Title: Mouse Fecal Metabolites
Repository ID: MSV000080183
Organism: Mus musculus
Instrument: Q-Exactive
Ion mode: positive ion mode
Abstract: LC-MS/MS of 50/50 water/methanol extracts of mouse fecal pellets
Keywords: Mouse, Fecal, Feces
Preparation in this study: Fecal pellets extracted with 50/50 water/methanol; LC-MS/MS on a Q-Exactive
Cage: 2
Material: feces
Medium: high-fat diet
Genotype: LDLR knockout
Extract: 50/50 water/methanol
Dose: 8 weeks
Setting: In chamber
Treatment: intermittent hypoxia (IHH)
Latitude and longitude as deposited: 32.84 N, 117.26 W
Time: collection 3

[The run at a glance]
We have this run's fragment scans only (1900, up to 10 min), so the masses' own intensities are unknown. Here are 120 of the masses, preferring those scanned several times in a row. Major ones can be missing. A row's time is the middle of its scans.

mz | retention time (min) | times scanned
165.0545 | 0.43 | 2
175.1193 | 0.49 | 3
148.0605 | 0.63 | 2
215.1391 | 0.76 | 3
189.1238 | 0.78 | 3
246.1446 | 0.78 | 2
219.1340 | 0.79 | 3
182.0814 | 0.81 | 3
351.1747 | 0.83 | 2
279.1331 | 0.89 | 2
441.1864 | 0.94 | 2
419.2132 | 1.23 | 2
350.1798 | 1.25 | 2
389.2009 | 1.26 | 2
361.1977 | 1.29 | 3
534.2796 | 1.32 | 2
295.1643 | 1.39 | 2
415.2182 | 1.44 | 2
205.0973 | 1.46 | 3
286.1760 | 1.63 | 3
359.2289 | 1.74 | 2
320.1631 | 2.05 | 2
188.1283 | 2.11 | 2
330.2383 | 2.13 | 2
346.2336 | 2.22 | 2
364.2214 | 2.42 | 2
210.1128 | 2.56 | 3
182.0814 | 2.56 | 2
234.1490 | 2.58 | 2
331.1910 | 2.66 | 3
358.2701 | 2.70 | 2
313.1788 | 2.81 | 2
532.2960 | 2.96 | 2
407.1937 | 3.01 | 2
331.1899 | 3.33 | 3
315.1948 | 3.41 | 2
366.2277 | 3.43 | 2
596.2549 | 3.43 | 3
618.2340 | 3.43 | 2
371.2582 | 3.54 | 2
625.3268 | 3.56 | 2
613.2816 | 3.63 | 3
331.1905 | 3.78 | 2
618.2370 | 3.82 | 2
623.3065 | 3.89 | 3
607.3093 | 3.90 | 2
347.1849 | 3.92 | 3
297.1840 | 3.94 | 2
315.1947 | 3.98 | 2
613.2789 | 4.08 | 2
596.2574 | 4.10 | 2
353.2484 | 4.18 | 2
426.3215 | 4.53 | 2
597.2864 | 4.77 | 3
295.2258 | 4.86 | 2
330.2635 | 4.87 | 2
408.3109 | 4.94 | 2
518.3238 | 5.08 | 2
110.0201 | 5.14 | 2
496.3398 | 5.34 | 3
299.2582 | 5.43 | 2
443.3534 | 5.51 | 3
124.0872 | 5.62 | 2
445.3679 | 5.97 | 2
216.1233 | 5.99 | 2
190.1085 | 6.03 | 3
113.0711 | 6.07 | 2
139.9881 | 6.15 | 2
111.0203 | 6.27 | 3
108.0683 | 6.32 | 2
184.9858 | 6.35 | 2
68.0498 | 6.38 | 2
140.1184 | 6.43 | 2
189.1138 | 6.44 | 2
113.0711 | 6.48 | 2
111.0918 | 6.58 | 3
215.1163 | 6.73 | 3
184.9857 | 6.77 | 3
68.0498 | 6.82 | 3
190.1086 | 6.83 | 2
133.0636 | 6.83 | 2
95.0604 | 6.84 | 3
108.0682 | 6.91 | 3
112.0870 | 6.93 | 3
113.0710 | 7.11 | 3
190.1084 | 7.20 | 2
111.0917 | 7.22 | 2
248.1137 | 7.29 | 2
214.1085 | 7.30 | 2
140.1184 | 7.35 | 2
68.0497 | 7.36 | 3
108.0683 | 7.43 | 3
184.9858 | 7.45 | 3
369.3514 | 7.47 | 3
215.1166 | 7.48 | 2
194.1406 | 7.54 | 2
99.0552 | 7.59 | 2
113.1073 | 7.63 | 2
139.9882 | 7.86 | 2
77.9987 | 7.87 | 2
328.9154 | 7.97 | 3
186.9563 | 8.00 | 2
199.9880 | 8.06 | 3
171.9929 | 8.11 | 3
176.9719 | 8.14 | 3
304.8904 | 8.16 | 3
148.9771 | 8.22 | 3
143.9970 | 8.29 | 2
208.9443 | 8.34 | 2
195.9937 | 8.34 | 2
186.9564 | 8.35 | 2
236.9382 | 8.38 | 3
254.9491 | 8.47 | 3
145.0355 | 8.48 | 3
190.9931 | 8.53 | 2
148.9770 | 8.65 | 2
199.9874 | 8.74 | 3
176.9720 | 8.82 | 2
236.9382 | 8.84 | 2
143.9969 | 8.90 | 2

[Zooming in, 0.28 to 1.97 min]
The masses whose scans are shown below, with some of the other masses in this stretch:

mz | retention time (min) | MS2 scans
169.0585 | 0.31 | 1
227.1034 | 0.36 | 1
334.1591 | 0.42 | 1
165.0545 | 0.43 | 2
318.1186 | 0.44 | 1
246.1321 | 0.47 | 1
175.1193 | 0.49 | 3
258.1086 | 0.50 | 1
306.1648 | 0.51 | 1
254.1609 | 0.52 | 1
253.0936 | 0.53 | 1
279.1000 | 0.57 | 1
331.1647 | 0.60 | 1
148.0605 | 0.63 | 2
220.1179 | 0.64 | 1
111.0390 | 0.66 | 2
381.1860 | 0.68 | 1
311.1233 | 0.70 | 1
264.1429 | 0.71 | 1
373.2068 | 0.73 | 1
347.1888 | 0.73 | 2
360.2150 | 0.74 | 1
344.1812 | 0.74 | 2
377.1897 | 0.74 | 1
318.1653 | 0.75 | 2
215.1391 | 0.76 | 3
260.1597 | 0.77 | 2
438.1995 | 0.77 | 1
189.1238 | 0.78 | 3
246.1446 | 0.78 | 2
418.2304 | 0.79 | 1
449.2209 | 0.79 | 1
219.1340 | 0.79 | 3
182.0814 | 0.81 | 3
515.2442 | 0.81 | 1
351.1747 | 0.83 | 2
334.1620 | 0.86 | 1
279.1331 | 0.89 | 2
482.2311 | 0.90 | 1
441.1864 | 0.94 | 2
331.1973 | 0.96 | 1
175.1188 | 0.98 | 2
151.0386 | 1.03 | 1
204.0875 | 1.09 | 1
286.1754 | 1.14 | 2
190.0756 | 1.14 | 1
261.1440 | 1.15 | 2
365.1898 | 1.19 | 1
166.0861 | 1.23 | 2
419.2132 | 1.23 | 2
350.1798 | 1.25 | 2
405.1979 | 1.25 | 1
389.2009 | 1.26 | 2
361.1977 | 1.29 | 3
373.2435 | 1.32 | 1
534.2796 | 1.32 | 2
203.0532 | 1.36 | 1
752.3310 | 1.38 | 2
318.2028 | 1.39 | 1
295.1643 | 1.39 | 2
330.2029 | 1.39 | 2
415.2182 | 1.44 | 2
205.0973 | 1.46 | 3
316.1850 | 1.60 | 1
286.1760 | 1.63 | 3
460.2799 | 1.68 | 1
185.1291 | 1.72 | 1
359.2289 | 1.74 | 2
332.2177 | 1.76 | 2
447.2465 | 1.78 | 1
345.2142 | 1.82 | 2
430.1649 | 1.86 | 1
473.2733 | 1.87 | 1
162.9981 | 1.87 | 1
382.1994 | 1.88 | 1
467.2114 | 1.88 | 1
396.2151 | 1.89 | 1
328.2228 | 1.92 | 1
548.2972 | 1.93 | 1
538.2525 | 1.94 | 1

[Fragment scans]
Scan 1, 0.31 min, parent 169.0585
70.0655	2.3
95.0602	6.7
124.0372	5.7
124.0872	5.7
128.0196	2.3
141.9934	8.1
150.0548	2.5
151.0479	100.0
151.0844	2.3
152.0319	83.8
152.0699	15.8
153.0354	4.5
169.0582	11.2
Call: Glutamine, NC(=O)CCC(N)C(=O)O; C5H10N2O3, [M+Na]+. No standard was run. Confidence 0.91. Likely class: Carboxylic acids and derivatives.
Ranked candidates for C5H10N2O3 [M+Na]+:
Glutamine, NC(=O)CCC(N)C(=O)O 91%
none of these 9%
Peak assignments:
m/z 169.0582 C5H10N2NaO3+ precursor
m/z 152.0319 C5H7NNaO3+ loss of NH3
m/z 151.0479 C5H8N2NaO2+ loss of H2O
m/z 124.0372 C4H7NNaO2+ loss of CH3NO
m/z 95.0602 C5H7N2+

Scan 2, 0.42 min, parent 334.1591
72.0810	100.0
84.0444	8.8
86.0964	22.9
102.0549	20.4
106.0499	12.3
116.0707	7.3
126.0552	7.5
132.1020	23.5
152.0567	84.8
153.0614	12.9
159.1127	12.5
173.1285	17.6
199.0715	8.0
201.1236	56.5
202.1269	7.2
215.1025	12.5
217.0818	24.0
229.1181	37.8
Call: Ion C13H24N3O7+, likely [M+H]+ of C13H23N3O7; structure open. Confidence 0.93.
Ranked candidates for C13H23N3O7 [M+H]+:
Val-Glu-Ser, CC(C)C(N)C(=O)NC(CCC(=O)O)C(=O)NC(CO)C(=O)O 23%
none of these 77%
Peak assignments:
m/z 229.1181 C10H17N2O4+
m/z 217.0818 C8H13N2O5+
m/z 215.1025 C9H15N2O4+
m/z 201.1236 C9H17N2O3+
m/z 199.0715 C8H11N2O4+
m/z 173.1285 C8H17N2O2+
m/z 159.1127 C7H15N2O2+
m/z 132.1020 C6H14NO2+
m/z 126.0552 C6H8NO2+
m/z 116.0707 C5H10NO2+
m/z 106.0499 C3H8NO3+
m/z 102.0549 C4H8NO2+
m/z 86.0964 C5H12N+
m/z 84.0444 C4H6NO+
m/z 72.0810 C4H10N+

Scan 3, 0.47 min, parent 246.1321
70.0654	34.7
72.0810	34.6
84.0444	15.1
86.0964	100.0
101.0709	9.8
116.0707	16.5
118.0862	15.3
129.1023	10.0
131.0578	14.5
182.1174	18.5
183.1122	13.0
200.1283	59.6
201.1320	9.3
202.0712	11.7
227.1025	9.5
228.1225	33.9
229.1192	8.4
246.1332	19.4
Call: Ion formula C11H20NO5+; adduct and structure open. Confidence 0.95.
Peak assignments:
m/z 246.1332 C11H20NO5+ precursor
m/z 228.1225 C11H18NO4+ loss of H2O
m/z 202.0712 C8H12NO5+ loss of C3H8
m/z 200.1283 C10H18NO3+ loss of CH2O2
m/z 182.1174 C10H16NO2+ loss of CH2O2 + H2O
m/z 118.0862 C5H12NO2+
m/z 116.0707 C5H10NO2+
m/z 86.0964 C5H12N+
m/z 84.0444 C4H6NO+
m/z 72.0810 C4H10N+
m/z 70.0654 C4H8N+

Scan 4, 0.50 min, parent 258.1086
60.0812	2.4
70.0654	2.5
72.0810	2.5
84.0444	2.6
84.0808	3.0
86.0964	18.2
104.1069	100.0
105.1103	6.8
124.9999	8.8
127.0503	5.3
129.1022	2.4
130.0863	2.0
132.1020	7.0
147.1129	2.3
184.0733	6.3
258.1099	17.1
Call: Glycero-3-phosphocholine, C8H21NO6P, [M]+, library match (level 2). SMILES C[N+](C)(C)CCOP(=O)(O)OCC(O)CO Isomers are not excluded.
Peak assignments:
m/z 258.1099 C8H21NO6P+ precursor
m/z 184.0733 C5H15NO4P+ loss of C3H6O2
m/z 124.9999 C2H6O4P+
m/z 104.1069 C5H14NO+
m/z 86.0964 C5H12N+
m/z 60.0812 C3H10N+

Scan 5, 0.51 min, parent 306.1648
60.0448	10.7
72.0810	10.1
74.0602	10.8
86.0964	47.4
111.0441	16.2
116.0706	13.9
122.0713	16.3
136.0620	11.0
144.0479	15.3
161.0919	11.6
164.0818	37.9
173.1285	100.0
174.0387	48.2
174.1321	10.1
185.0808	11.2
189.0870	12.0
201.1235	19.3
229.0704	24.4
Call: Ion C12H24N3O6+, likely [M+H]+ of C12H23N3O6; structure open. Confidence 0.98. Likely class: Polypeptides.
Peak assignments:
m/z 201.1235 C9H17N2O3+
m/z 189.0870 C7H13N2O4+
m/z 185.0808 C9H13O4+
m/z 173.1285 C8H17N2O2+
m/z 164.0818 C8H10N3O+
m/z 161.0919 C6H13N2O3+
m/z 122.0713 C6H8N3+
m/z 116.0706 C5H10NO2+
m/z 111.0441 C6H7O2+
m/z 86.0964 C5H12N+
m/z 74.0602 C3H8NO+
m/z 72.0810 C4H10N+
m/z 60.0448 C2H6NO+

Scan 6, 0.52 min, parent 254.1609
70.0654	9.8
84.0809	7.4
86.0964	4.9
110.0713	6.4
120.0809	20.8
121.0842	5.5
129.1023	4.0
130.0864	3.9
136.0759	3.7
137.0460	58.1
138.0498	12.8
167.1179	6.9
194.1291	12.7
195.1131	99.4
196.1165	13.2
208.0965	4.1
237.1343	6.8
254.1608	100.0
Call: Ion C11H20N5O2+, likely [M+H]+ of C11H19N5O2; structure open. Confidence 0.95. Likely class: Carboxylic acids and derivatives.
Ranked candidates for C11H19N5O2 [M+H]+:
Verpacamide A, NC(N)=NCCCC1NC(=O)C2CCCN2C1=O 51%
none of these 49%
Peak assignments:
m/z 254.1608 C11H20N5O2+ precursor
m/z 237.1343 C11H17N4O2+ loss of NH3
m/z 195.1131 C10H15N2O2+ loss of CH5N3
m/z 194.1291 C10H16N3O+ loss of CH4N2O
m/z 167.1179 C9H15N2O+ loss of C2H5N3O
m/z 137.0460 C5H5N4O+
m/z 129.1023 C6H13N2O+
m/z 120.0809 C8H10N+
m/z 110.0713 C5H8N3+
m/z 86.0964 C5H12N+
m/z 84.0809 C5H10N+
m/z 70.0654 C4H8N+

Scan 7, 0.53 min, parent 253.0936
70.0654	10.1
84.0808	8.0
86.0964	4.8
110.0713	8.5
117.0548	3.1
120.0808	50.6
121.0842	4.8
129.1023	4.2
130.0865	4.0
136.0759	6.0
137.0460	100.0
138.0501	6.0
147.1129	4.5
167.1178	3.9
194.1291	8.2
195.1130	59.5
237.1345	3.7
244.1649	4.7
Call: Ion C10H13N4O4+, likely [M+H]+ of C10H12N4O4; structure open. Confidence 0.99. Likely class: Purine nucleosides.
Peak assignments:
m/z 137.0460 C5H5N4O+
m/z 136.0759 C8H10NO+
m/z 120.0808 C8H10N+
m/z 110.0713 C5H8N3+
m/z 84.0808 C5H10N+
m/z 70.0654 C4H8N+

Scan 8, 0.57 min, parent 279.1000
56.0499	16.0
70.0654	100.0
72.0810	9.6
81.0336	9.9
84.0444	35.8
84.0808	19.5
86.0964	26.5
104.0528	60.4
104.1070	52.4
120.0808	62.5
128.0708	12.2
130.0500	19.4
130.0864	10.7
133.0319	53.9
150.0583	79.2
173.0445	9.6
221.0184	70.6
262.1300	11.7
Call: gamma-Glutamylmethionine, CSCCC(NC(=O)CCC(N)C(=O)O)C(=O)O; C10H18N2O5S, [M+H]+. No standard was run. Confidence 0.90. Likely class: Carboxylic acids and derivatives.
Ranked candidates for C10H18N2O5S [M+H]+:
gamma-Glutamylmethionine, CSCCC(NC(=O)CCC(N)C(=O)O)C(=O)O 90%
none of these 10%
Peak assignments:
m/z 173.0445 C7H9O5+
m/z 150.0583 C5H12NO2S+
m/z 133.0319 C5H9O2S+
m/z 130.0864 C6H12NO2+
m/z 130.0500 C5H8NO3+
m/z 128.0708 C6H10NO2+
m/z 120.0808 C8H10N+
m/z 104.1070 C5H14NO+
m/z 104.0528 C4H10NS+
m/z 86.0964 C5H12N+
m/z 84.0808 C5H10N+
m/z 84.0444 C4H6NO+
m/z 81.0336 C5H5O+
m/z 72.0810 C4H10N+
m/z 70.0654 C4H8N+
m/z 56.0499 C3H6N+

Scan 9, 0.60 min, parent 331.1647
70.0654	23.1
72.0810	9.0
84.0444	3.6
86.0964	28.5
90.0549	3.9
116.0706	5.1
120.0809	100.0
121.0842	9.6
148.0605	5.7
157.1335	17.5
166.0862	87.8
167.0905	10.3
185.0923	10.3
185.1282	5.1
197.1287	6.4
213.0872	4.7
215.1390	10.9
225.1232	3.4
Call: Best ion formula, uncertain: C18H23N2O4+. Confidence 0.68. Likely class: Carboxylic acids and derivatives.
Peak assignments:
m/z 215.1390 C10H19N2O3+
m/z 213.0872 C9H13N2O4+
m/z 197.1287 C10H17N2O2+
m/z 185.1282 C9H17N2O2+
m/z 185.0923 C8H13N2O3+
m/z 166.0862 C9H12NO2+
m/z 157.1335 C8H17N2O+
m/z 148.0605 C5H10NO4+
m/z 120.0809 C8H10N+
m/z 116.0706 C5H10NO2+
m/z 86.0964 C5H12N+
m/z 72.0810 C4H10N+
m/z 70.0654 C4H8N+

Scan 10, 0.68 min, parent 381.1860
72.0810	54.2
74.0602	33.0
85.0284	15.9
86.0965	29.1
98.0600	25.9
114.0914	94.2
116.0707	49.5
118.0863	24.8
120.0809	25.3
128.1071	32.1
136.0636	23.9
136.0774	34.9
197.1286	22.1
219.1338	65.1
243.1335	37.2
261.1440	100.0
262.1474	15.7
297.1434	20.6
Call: Ion C15H29N2O9+, likely [M+H]+ of C15H28N2O9; structure open. Confidence 0.95.
Peak assignments:
m/z 297.1434 C14H21N2O5+
m/z 261.1440 C11H21N2O5+
m/z 243.1335 C11H19N2O4+
m/z 219.1338 C9H19N2O4+
m/z 197.1286 C10H17N2O2+
m/z 136.0636 C7H8N2O+•
m/z 128.1071 C7H14NO+
m/z 120.0809 C8H10N+
m/z 118.0863 C5H12NO2+
m/z 116.0707 C5H10NO2+
m/z 114.0914 C6H12NO+
m/z 98.0600 C5H8NO+
m/z 86.0965 C5H12N+
m/z 85.0284 C4H5O2+
m/z 74.0602 C3H8NO+
m/z 72.0810 C4H10N+

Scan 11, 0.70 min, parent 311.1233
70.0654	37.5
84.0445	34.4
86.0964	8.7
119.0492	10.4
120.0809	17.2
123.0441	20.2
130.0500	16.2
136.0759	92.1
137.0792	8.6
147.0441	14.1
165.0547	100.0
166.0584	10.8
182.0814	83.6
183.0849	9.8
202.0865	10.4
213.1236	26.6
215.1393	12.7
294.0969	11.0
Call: [M+H]+ of C14H18N2O6. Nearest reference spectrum Glutamyltyrosine, NC(CCC(O)=NC(Cc1ccc(O)cc1)C(=O)O)C(=O)O; the fit is partial, so an isomer is as likely. The spectrum does not separate it from alpha-Glutamyl-Tyrosine (NC(CCC(=O)O)C(=O)NC(Cc1ccc(O)cc1)C(=O)O). Class: Organic acids and derivatives > Carboxylic acids and derivatives.
Peak assignments:
m/z 294.0969 C14H16NO6+ loss of NH3
m/z 202.0865 C12H12NO2+
m/z 182.0814 C9H12NO3+
m/z 165.0547 C9H9O3+
m/z 147.0441 C9H7O2+
m/z 136.0759 C8H10NO+
m/z 130.0500 C5H8NO3+
m/z 123.0441 C7H7O2+
m/z 119.0492 C8H7O+
m/z 84.0445 C4H6NO+

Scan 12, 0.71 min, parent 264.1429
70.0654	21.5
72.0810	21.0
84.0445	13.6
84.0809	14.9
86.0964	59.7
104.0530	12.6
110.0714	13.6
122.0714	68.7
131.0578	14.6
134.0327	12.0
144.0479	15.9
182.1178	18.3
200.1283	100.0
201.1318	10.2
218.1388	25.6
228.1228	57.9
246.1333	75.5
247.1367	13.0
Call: Ion C11H22NO6+, likely [M+H]+ of C11H21NO6; structure open. Confidence 0.90. Likely class: Carboxylic acids and derivatives.
Ranked candidates for C11H21NO6 [M+H]+:
CC(C)CC(NCC(=O)C(O)C(O)CO)C(=O)O 13%
none of these 87%
Peak assignments:
m/z 246.1333 C11H20NO5+ loss of H2O
m/z 228.1228 C11H18NO4+ loss of 2 H2O
m/z 218.1388 C10H20NO4+ loss of CH2O2
m/z 200.1283 C10H18NO3+ loss of CH2O2 + H2O
m/z 182.1178 C10H16NO2+
m/z 86.0964 C5H12N+
m/z 84.0809 C5H10N+
m/z 84.0445 C4H6NO+
m/z 72.0810 C4H10N+
m/z 70.0654 C4H8N+

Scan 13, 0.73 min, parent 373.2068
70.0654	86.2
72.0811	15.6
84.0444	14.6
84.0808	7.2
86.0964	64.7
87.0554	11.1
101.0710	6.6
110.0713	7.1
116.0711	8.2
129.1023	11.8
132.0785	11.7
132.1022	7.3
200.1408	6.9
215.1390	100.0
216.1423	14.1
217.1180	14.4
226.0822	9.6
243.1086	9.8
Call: Ion C16H29N4O6+, likely [M+H]+ of C16H28N4O6; structure open. Confidence 0.91.
Peak assignments:
m/z 243.1086 C9H15N4O4+
m/z 226.0822 C9H12N3O4+
m/z 217.1180 C9H17N2O4+
m/z 215.1390 C10H19N2O3+
m/z 132.1022 C6H14NO2+
m/z 129.1023 C6H13N2O+
m/z 116.0711 C5H10NO2+
m/z 110.0713 C5H8N3+
m/z 101.0710 C4H9N2O+
m/z 87.0554 C3H7N2O+
m/z 86.0964 C5H12N+
m/z 84.0808 C5H10N+
m/z 84.0444 C4H6NO+
m/z 72.0811 C4H10N+
m/z 70.0654 C4H8N+

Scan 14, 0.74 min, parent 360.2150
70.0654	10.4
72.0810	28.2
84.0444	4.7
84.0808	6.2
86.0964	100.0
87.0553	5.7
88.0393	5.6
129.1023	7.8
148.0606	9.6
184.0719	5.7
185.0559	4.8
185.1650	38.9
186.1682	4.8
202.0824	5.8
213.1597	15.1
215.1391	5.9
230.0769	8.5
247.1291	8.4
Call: Ion C16H30N3O6+, likely [M+H]+ of C16H29N3O6; structure open. Confidence 0.95.
Ranked candidates for C16H29N3O6 [M+H]+:
Leu-Val-Glu, CC(C)CC(N)C(=O)NC(C(=O)NC(CCC(=O)O)C(=O)O)C(C)C 7%
Val-Leu-Glu, CC(C)CC(NC(=O)C(N)C(C)C)C(=O)NC(CCC(=O)O)C(=O)O 6%
none of these 87%
Peak assignments:
m/z 247.1291 C10H19N2O5+
m/z 230.0769 C8H12N3O5+
m/z 215.1391 C10H19N2O3+
m/z 213.1597 C11H21N2O2+
m/z 202.0824 C7H12N3O4+
m/z 185.1650 C10H21N2O+
m/z 185.0559 C7H9N2O4+
m/z 184.0719 C7H10N3O3+
m/z 148.0606 C5H10NO4+
m/z 129.1023 C6H13N2O+
m/z 88.0393 C3H6NO2+
m/z 87.0553 C3H7N2O+
m/z 86.0964 C5H12N+
m/z 84.0808 C5H10N+
m/z 84.0444 C4H6NO+
m/z 72.0810 C4H10N+
m/z 70.0654 C4H8N+

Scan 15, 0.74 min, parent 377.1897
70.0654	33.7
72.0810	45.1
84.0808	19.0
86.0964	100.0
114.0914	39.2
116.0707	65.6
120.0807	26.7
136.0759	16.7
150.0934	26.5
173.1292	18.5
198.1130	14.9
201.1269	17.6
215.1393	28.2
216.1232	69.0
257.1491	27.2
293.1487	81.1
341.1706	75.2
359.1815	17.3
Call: Ion C16H29N2O8+, likely [M+H]+ of C16H28N2O8; structure open. Confidence 0.94. Likely class: Carboxylic acids and derivatives.
Peak assignments:
m/z 359.1815 C16H27N2O7+ loss of H2O
m/z 341.1706 C16H25N2O6+ loss of 2 H2O
m/z 293.1487 C15H21N2O4+
m/z 257.1491 C12H21N2O4+
m/z 216.1232 C10H18NO4+
m/z 215.1393 C10H19N2O3+
m/z 201.1269 C14H17O+
m/z 198.1130 C10H16NO3+
m/z 173.1292 C8H17N2O2+
m/z 136.0759 C8H10NO+
m/z 120.0807 C8H10N+
m/z 116.0707 C5H10NO2+
m/z 114.0914 C6H12NO+
m/z 86.0964 C5H12N+
m/z 84.0808 C5H10N+
m/z 72.0810 C4H10N+
m/z 70.0654 C4H8N+

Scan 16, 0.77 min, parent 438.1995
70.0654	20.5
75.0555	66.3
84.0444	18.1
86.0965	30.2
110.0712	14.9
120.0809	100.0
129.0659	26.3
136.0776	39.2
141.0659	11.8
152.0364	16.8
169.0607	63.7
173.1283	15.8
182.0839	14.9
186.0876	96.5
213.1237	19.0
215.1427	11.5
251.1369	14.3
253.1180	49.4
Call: Ion C19H28N5O7+, likely [M+H]+ of C19H27N5O7; structure open. Confidence 0.94.
Ranked candidates for C19H27N5O7 [M+H]+:
NCC(=O)NC(CCC(N)=O)C(=O)NC(Cc1ccccc1)C(=O)NC(CO)C(=O)O (in silico) 21%
none of these 79%
Peak assignments:
m/z 253.1180 C12H17N2O4+
m/z 215.1427 C15H19O+
m/z 213.1237 C10H17N2O3+
m/z 186.0876 C7H12N3O3+
m/z 182.0839 C12H10N2+•
m/z 173.1283 C8H17N2O2+
m/z 169.0607 C7H9N2O3+
m/z 141.0659 C6H9N2O2+
m/z 129.0659 C5H9N2O2+
m/z 120.0809 C8H10N+
m/z 110.0712 C5H8N3+
m/z 86.0965 C5H12N+
m/z 84.0444 C4H6NO+
m/z 75.0555 C2H7N2O+
m/z 70.0654 C4H8N+

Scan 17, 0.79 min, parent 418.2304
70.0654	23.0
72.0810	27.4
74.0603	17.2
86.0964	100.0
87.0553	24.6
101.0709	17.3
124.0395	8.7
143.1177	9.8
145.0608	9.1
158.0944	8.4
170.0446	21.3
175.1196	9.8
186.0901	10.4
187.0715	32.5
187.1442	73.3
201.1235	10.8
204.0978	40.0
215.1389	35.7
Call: Ion C17H32N5O7+, likely [M+H]+ of C17H31N5O7; structure open. Confidence 0.99. Likely class: Polypeptides.
Ranked candidates for C17H31N5O7 [M+H]+:
CC(C)CC(NC(=O)C(N)C(C)O)C(=O)NC(CC(N)=O)C(=O)NC(C)C(=O)O (in silico) 10%
CCC(C)C(NC(=O)C(N)C(C)O)C(=O)NC(CC(N)=O)C(=O)NC(C)C(=O)O (in silico) 4%
none of these 86%
Peak assignments:
m/z 215.1389 C10H19N2O3+
m/z 204.0978 C7H14N3O4+
m/z 201.1235 C9H17N2O3+
m/z 187.1442 C9H19N2O2+
m/z 187.0715 C7H11N2O4+
m/z 186.0901 C10H10N4+•
m/z 175.1196 C6H15N4O2+
m/z 170.0446 C7H8NO4+
m/z 145.0608 C5H9N2O3+
m/z 143.1177 C7H15N2O+
m/z 124.0395 C6H6NO2+
m/z 101.0709 C4H9N2O+
m/z 87.0553 C3H7N2O+
m/z 86.0964 C5H12N+
m/z 74.0603 C3H8NO+
m/z 72.0810 C4H10N+
m/z 70.0654 C4H8N+

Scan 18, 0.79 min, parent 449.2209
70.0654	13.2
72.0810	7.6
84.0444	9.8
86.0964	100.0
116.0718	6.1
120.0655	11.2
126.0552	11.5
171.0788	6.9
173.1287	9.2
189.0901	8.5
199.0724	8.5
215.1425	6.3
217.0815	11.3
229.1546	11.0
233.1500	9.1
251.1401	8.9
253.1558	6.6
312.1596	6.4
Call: Ion C18H33N4O9+, likely [M+H]+ of C18H32N4O9; structure open. Confidence 0.95. Likely class: Polypeptides.
Ranked candidates for C18H32N4O9 [M+H]+:
CCC(C)C(NC(=O)C(CO)NC(=O)C(N)CCC(=O)O)C(=O)NC(C(=O)O)C(C)O (in silico) 9%
CC(C)CC(NC(=O)C(CO)NC(=O)C(N)CCC(=O)O)C(=O)NC(C(=O)O)C(C)O (in silico) 3%
none of these 88%
Peak assignments:
m/z 253.1558 C13H21N2O3+
m/z 251.1401 C13H19N2O3+
m/z 233.1500 C10H21N2O4+
m/z 229.1546 C11H21N2O3+
m/z 217.0815 C8H13N2O5+
m/z 215.1425 C15H19O+
m/z 199.0724 C8H11N2O4+
m/z 173.1287 C8H17N2O2+
m/z 126.0552 C6H8NO2+
m/z 120.0655 C4H10NO3+
m/z 86.0964 C5H12N+
m/z 84.0444 C4H6NO+
m/z 72.0810 C4H10N+
m/z 70.0654 C4H8N+

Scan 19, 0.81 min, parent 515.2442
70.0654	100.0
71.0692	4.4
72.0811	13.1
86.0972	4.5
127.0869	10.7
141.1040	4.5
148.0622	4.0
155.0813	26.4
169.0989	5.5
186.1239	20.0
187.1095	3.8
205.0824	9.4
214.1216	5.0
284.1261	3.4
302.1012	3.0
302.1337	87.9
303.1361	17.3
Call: Ion C21H35N6O9+, likely [M+H]+ of C21H34N6O9; structure open. Confidence 0.98.
Ranked candidates for C21H34N6O9 [M+H]+:
CC(C)C(NC(=O)C(N)CC(N)=O)C(=O)N1CCCC1C(=O)NCC(=O)NC(CCC(=O)O)C(=O)O (in silico) 21%
none of these 79%
Peak assignments:
m/z 302.1337 C12H20N3O6+
m/z 186.1239 C8H16N3O2+
m/z 155.0813 C7H11N2O2+
m/z 127.0869 C6H11N2O+
m/z 86.0972 C5H12N+
m/z 72.0811 C4H10N+
m/z 70.0654 C4H8N+

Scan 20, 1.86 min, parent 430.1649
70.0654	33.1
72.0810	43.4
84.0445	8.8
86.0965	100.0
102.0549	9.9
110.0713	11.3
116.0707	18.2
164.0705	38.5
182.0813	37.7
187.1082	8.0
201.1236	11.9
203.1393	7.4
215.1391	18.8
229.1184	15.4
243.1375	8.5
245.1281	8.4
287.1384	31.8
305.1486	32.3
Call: Fragments with one fitting formula: 116.0707 C5H10NO2+, 102.0549 C4H8NO2+, 86.0965 C5H12N+, 84.0445 C4H6NO+, 72.0810 C4H10N+, 70.0654 C4H8N+. Commonly read as 86.0965 (leucine or isoleucine immonium), 70.0654 (proline immonium), though other structures fit. Formula candidates: C18H28N3O7S+, score 0.15. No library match.

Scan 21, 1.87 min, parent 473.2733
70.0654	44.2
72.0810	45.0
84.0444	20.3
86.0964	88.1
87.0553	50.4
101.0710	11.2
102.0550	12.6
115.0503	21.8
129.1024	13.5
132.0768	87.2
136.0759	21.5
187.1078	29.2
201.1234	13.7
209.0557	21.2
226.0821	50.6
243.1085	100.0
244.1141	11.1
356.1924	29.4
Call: Best ion formula, uncertain: C20H37N6O7+. A better scan would help confirm this. Confidence 0.74.
Peak assignments:
m/z 356.1924 C15H26N5O5+
m/z 243.1085 C9H15N4O4+
m/z 226.0821 C9H12N3O4+
m/z 209.0557 C9H9N2O4+
m/z 201.1234 C9H17N2O3+
m/z 187.1078 C8H15N2O3+
m/z 136.0759 C8H10NO+
m/z 132.0768 C4H10N3O2+
m/z 129.1024 C6H13N2O+
m/z 115.0503 C4H7N2O2+
m/z 102.0550 C4H8NO2+
m/z 101.0710 C4H9N2O+
m/z 87.0553 C3H7N2O+
m/z 86.0964 C5H12N+
m/z 84.0444 C4H6NO+
m/z 72.0810 C4H10N+
m/z 70.0654 C4H8N+

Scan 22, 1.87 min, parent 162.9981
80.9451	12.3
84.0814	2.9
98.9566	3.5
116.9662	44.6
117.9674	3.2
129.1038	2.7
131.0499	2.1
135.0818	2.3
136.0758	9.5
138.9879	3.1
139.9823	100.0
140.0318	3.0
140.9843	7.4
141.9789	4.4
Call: Reads as inorganic or metal-containing ion. Confidence 0.80.

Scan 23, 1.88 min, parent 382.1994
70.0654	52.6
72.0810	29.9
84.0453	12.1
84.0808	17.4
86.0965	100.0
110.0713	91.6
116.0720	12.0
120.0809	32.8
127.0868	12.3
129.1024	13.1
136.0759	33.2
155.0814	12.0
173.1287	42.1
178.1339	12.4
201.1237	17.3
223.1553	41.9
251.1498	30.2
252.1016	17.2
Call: Tentatively Ile-Ser-Tyr, CCC(C)C(N)C(=O)NC(CO)C(=O)NC(Cc1ccc(O)cc1)C(=O)O or a related isomer (C18H27N3O6, [M+H]+). Confidence 0.52. Likely class: Polypeptides.
Ranked candidates for C18H27N3O6 [M+H]+:
Ile-Ser-Tyr, CCC(C)C(N)C(=O)NC(CO)C(=O)NC(Cc1ccc(O)cc1)C(=O)O 14%
Leu-Ser-Tyr, CC(C)CC(N)C(=O)NC(CO)C(=O)NC(Cc1ccc(O)cc1)C(=O)O 4%
none of these 82%
Peak assignments:
m/z 252.1016 C16H14NO2+
m/z 251.1498 C11H23O6+
m/z 223.1553 C10H23O5+
m/z 201.1237 C9H17N2O3+
m/z 178.1339 C10H16N3+
m/z 173.1287 C8H17N2O2+
m/z 155.0814 C7H11N2O2+
m/z 136.0759 C8H10NO+
m/z 129.1024 C6H13N2O+
m/z 127.0868 C6H11N2O+
m/z 120.0809 C8H10N+
m/z 110.0713 C5H8N3+
m/z 86.0965 C5H12N+
m/z 84.0808 C5H10N+
m/z 84.0453 C4H6NO+
m/z 72.0810 C4H10N+
m/z 70.0654 C4H8N+

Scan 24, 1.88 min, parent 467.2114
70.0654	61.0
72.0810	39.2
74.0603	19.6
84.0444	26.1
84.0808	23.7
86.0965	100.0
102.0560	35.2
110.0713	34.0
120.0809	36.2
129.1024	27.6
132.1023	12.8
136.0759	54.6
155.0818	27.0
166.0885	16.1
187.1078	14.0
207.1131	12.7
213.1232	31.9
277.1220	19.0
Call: Ion C19H32N4NaO8+, likely [M+Na]+ of C19H32N4O8; structure open. Another ion of the same compound would help confirm this. Confidence 0.76.
Peak assignments:
m/z 213.1232 C10H17N2O3+
m/z 207.1131 C11H15N2O2+
m/z 187.1078 C8H15N2O3+
m/z 155.0818 C7H11N2O2+
m/z 136.0759 C8H10NO+
m/z 132.1023 C6H14NO2+
m/z 129.1024 C6H13N2O+
m/z 120.0809 C8H10N+
m/z 110.0713 C5H8N3+
m/z 102.0560 C4H8NO2+
m/z 86.0965 C5H12N+
m/z 84.0808 C5H10N+
m/z 84.0444 C4H6NO+
m/z 74.0603 C3H8NO+
m/z 72.0810 C4H10N+
m/z 70.0654 C4H8N+

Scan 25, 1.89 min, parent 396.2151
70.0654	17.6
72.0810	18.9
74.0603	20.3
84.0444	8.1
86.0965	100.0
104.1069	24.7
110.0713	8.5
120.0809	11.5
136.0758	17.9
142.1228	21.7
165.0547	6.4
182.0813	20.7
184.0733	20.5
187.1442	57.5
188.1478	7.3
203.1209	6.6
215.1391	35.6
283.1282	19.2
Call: Ion C19H30N3O6+, likely [M+H]+ of C19H29N3O6; structure open. Confidence 0.95. Likely class: Polypeptides.
Ranked candidates for C19H29N3O6 [M+H]+:
Thr-Leu-Tyr, CC(C)CC(NC(=O)C(N)C(C)O)C(=O)NC(Cc1ccc(O)cc1)C(=O)O 27%
Thr-Ile-Tyr, CCC(C)C(NC(=O)C(N)C(C)O)C(=O)NC(Cc1ccc(O)cc1)C(=O)O 11%
none of these 62%
Peak assignments:
m/z 283.1282 C13H19N2O5+
m/z 215.1391 C10H19N2O3+
m/z 187.1442 C9H19N2O2+
m/z 182.0813 C9H12NO3+
m/z 165.0547 C9H9O3+
m/z 142.1228 C8H16NO+
m/z 136.0758 C8H10NO+
m/z 120.0809 C8H10N+
m/z 110.0713 C5H8N3+
m/z 104.1069 C5H14NO+
m/z 86.0965 C5H12N+
m/z 84.0444 C4H6NO+
m/z 74.0603 C3H8NO+
m/z 72.0810 C4H10N+
m/z 70.0654 C4H8N+

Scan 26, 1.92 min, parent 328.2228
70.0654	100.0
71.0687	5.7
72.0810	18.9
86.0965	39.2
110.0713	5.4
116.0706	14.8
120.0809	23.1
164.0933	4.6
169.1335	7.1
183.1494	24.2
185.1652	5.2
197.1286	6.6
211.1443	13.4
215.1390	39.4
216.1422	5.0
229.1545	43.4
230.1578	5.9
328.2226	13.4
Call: Ion C16H30N3O4+, likely [M+H]+ of C16H29N3O4; structure open. Confidence 0.98.
Ranked candidates for C16H29N3O4 [M+H]+:
Ile-Pro-Val, CCC(C)C(N)C(=O)N1CCCC1C(=O)NC(C(=O)O)C(C)C 28%
Leu-Pro-Val, CC(C)CC(N)C(=O)N1CCCC1C(=O)NC(C(=O)O)C(C)C 10%
CCC(C)C(NC(=O)C1CCCN1C(=O)C(N)C(C)C)C(=O)O 3%
none of these 59%
Peak assignments:
m/z 328.2226 C16H30N3O4+ precursor
m/z 229.1545 C11H21N2O3+ loss of C5H9NO
m/z 215.1390 C10H19N2O3+
m/z 211.1443 C11H19N2O2+
m/z 197.1286 C10H17N2O2+
m/z 185.1652 C10H21N2O+
m/z 183.1494 C10H19N2O+
m/z 169.1335 C9H17N2O+
m/z 120.0809 C8H10N+
m/z 116.0706 C5H10NO2+
m/z 110.0713 C5H8N3+
m/z 86.0965 C5H12N+
m/z 72.0810 C4H10N+
m/z 70.0654 C4H8N+

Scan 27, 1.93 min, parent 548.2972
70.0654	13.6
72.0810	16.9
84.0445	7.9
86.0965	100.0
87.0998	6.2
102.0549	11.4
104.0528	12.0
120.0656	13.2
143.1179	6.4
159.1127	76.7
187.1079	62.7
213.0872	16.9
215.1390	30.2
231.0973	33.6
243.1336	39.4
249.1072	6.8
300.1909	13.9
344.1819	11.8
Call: Fragments with one fitting formula: 120.0656 C4H10NO3+, 102.0549 C4H8NO2+, 86.0965 C5H12N+, 84.0445 C4H6NO+, 72.0810 C4H10N+, 70.0654 C4H8N+. Commonly read as 86.0965 (leucine or isoleucine immonium), though other structures fit. Formula candidates: C28H42N3O8+, score 0.37. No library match.

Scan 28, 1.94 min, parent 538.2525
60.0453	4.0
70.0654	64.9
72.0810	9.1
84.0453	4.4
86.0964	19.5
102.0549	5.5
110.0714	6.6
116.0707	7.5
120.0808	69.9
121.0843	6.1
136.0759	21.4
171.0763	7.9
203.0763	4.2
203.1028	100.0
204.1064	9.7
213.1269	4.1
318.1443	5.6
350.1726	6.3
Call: Ion C24H36N5O9+, likely [M+H]+ of C24H35N5O9; structure open. Confidence 0.78.
Ranked candidates for C24H35N5O9 [M+H]+:
CC(O)C(NC(=O)C(N)CO)C(=O)NC(Cc1ccccc1)C(=O)N1CCCC1C(=O)NC(CO)C(=O)O (in silico) 11%
none of these 89%
Peak assignments:
m/z 318.1443 C16H20N3O4+
m/z 213.1269 C15H17O+
m/z 203.1028 C8H15N2O4+
m/z 171.0763 C7H11N2O3+
m/z 136.0759 C8H10NO+
m/z 120.0808 C8H10N+
m/z 116.0707 C5H10NO2+
m/z 110.0714 C5H8N3+
m/z 102.0549 C4H8NO2+
m/z 86.0964 C5H12N+
m/z 84.0453 C4H6NO+
m/z 72.0810 C4H10N+
m/z 70.0654 C4H8N+

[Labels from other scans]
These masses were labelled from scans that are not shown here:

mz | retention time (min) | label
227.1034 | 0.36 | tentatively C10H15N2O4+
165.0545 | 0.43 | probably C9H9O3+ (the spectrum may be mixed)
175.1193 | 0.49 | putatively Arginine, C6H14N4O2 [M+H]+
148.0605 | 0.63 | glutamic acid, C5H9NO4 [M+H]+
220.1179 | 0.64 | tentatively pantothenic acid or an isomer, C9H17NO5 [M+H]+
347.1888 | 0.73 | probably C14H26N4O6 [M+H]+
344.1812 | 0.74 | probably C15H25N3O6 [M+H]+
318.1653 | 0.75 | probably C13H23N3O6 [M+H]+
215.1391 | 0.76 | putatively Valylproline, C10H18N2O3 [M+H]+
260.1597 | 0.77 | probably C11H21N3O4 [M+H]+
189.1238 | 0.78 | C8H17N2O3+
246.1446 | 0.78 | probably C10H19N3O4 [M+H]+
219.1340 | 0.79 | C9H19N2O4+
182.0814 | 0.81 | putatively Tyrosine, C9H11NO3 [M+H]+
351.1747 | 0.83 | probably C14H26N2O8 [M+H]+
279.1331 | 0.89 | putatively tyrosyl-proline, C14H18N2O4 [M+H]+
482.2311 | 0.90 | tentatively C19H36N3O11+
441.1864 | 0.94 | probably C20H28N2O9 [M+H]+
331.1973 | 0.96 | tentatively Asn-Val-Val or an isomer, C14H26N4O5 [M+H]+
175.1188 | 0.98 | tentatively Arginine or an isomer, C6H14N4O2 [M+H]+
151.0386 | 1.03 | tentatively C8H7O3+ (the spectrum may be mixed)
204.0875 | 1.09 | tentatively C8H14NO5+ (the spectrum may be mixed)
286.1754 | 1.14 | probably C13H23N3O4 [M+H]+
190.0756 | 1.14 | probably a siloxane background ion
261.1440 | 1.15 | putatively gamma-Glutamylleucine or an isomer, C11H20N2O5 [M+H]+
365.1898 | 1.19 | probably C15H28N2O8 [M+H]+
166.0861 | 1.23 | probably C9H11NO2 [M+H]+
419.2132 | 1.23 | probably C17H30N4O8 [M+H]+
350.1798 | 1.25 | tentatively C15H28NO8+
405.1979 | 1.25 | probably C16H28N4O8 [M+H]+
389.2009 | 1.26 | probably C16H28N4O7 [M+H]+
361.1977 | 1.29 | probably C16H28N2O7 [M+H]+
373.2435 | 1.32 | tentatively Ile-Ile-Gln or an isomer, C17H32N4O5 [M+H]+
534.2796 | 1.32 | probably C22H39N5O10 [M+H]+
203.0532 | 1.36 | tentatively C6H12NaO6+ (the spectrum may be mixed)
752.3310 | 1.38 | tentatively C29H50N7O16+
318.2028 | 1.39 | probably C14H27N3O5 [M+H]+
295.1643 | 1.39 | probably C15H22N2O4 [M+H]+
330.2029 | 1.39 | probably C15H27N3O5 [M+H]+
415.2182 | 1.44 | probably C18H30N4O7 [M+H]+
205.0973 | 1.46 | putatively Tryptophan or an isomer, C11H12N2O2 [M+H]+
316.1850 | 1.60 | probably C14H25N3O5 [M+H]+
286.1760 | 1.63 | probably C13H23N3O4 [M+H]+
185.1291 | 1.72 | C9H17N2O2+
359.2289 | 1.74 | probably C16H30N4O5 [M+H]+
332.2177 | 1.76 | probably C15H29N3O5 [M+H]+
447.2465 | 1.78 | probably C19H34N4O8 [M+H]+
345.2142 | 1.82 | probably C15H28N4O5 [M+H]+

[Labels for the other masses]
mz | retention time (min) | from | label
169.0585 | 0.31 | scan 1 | Glutamine, C5H10N2O3 [M+Na]+
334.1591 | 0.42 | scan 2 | probably C13H23N3O7 [M+H]+
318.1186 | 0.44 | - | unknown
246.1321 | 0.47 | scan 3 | C11H20NO5+
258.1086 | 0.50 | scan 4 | putatively Glycero-3-phosphocholine, C8H21NO6P [M]+
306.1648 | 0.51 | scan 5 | probably C12H23N3O6 [M+H]+
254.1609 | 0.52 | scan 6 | probably C11H19N5O2 [M+H]+
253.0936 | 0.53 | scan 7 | probably C10H12N4O4 [M+H]+
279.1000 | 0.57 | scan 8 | gamma-Glutamylmethionine, C10H18N2O5S [M+H]+
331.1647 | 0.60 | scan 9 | tentatively C18H23N2O4+
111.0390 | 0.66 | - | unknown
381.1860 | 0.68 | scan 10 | probably C15H28N2O9 [M+H]+
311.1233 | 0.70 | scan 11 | tentatively Glutamyltyrosine or an isomer, C14H18N2O6 [M+H]+
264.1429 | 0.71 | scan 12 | probably C11H21NO6 [M+H]+
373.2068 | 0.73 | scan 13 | probably C16H28N4O6 [M+H]+
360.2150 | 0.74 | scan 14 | probably C16H29N3O6 [M+H]+
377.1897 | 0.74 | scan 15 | probably C16H28N2O8 [M+H]+
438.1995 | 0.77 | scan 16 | probably C19H27N5O7 [M+H]+
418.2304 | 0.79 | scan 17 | probably C17H31N5O7 [M+H]+
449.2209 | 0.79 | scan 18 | probably C18H32N4O9 [M+H]+
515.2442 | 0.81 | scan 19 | probably C21H34N6O9 [M+H]+
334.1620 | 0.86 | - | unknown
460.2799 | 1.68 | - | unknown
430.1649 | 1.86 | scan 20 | unknown
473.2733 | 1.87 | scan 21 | tentatively C20H37N6O7+
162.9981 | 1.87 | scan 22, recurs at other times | probably an inorganic or metal-containing ion (perhaps background, or a peak's tail)
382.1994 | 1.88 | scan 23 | tentatively Ile-Ser-Tyr or an isomer, C18H27N3O6 [M+H]+
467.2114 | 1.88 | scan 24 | probably C19H32N4O8 [M+Na]+
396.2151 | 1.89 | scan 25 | probably C19H29N3O6 [M+H]+
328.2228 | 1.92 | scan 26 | probably C16H29N3O4 [M+H]+
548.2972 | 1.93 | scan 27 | unknown
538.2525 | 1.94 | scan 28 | probably C24H35N5O9 [M+H]+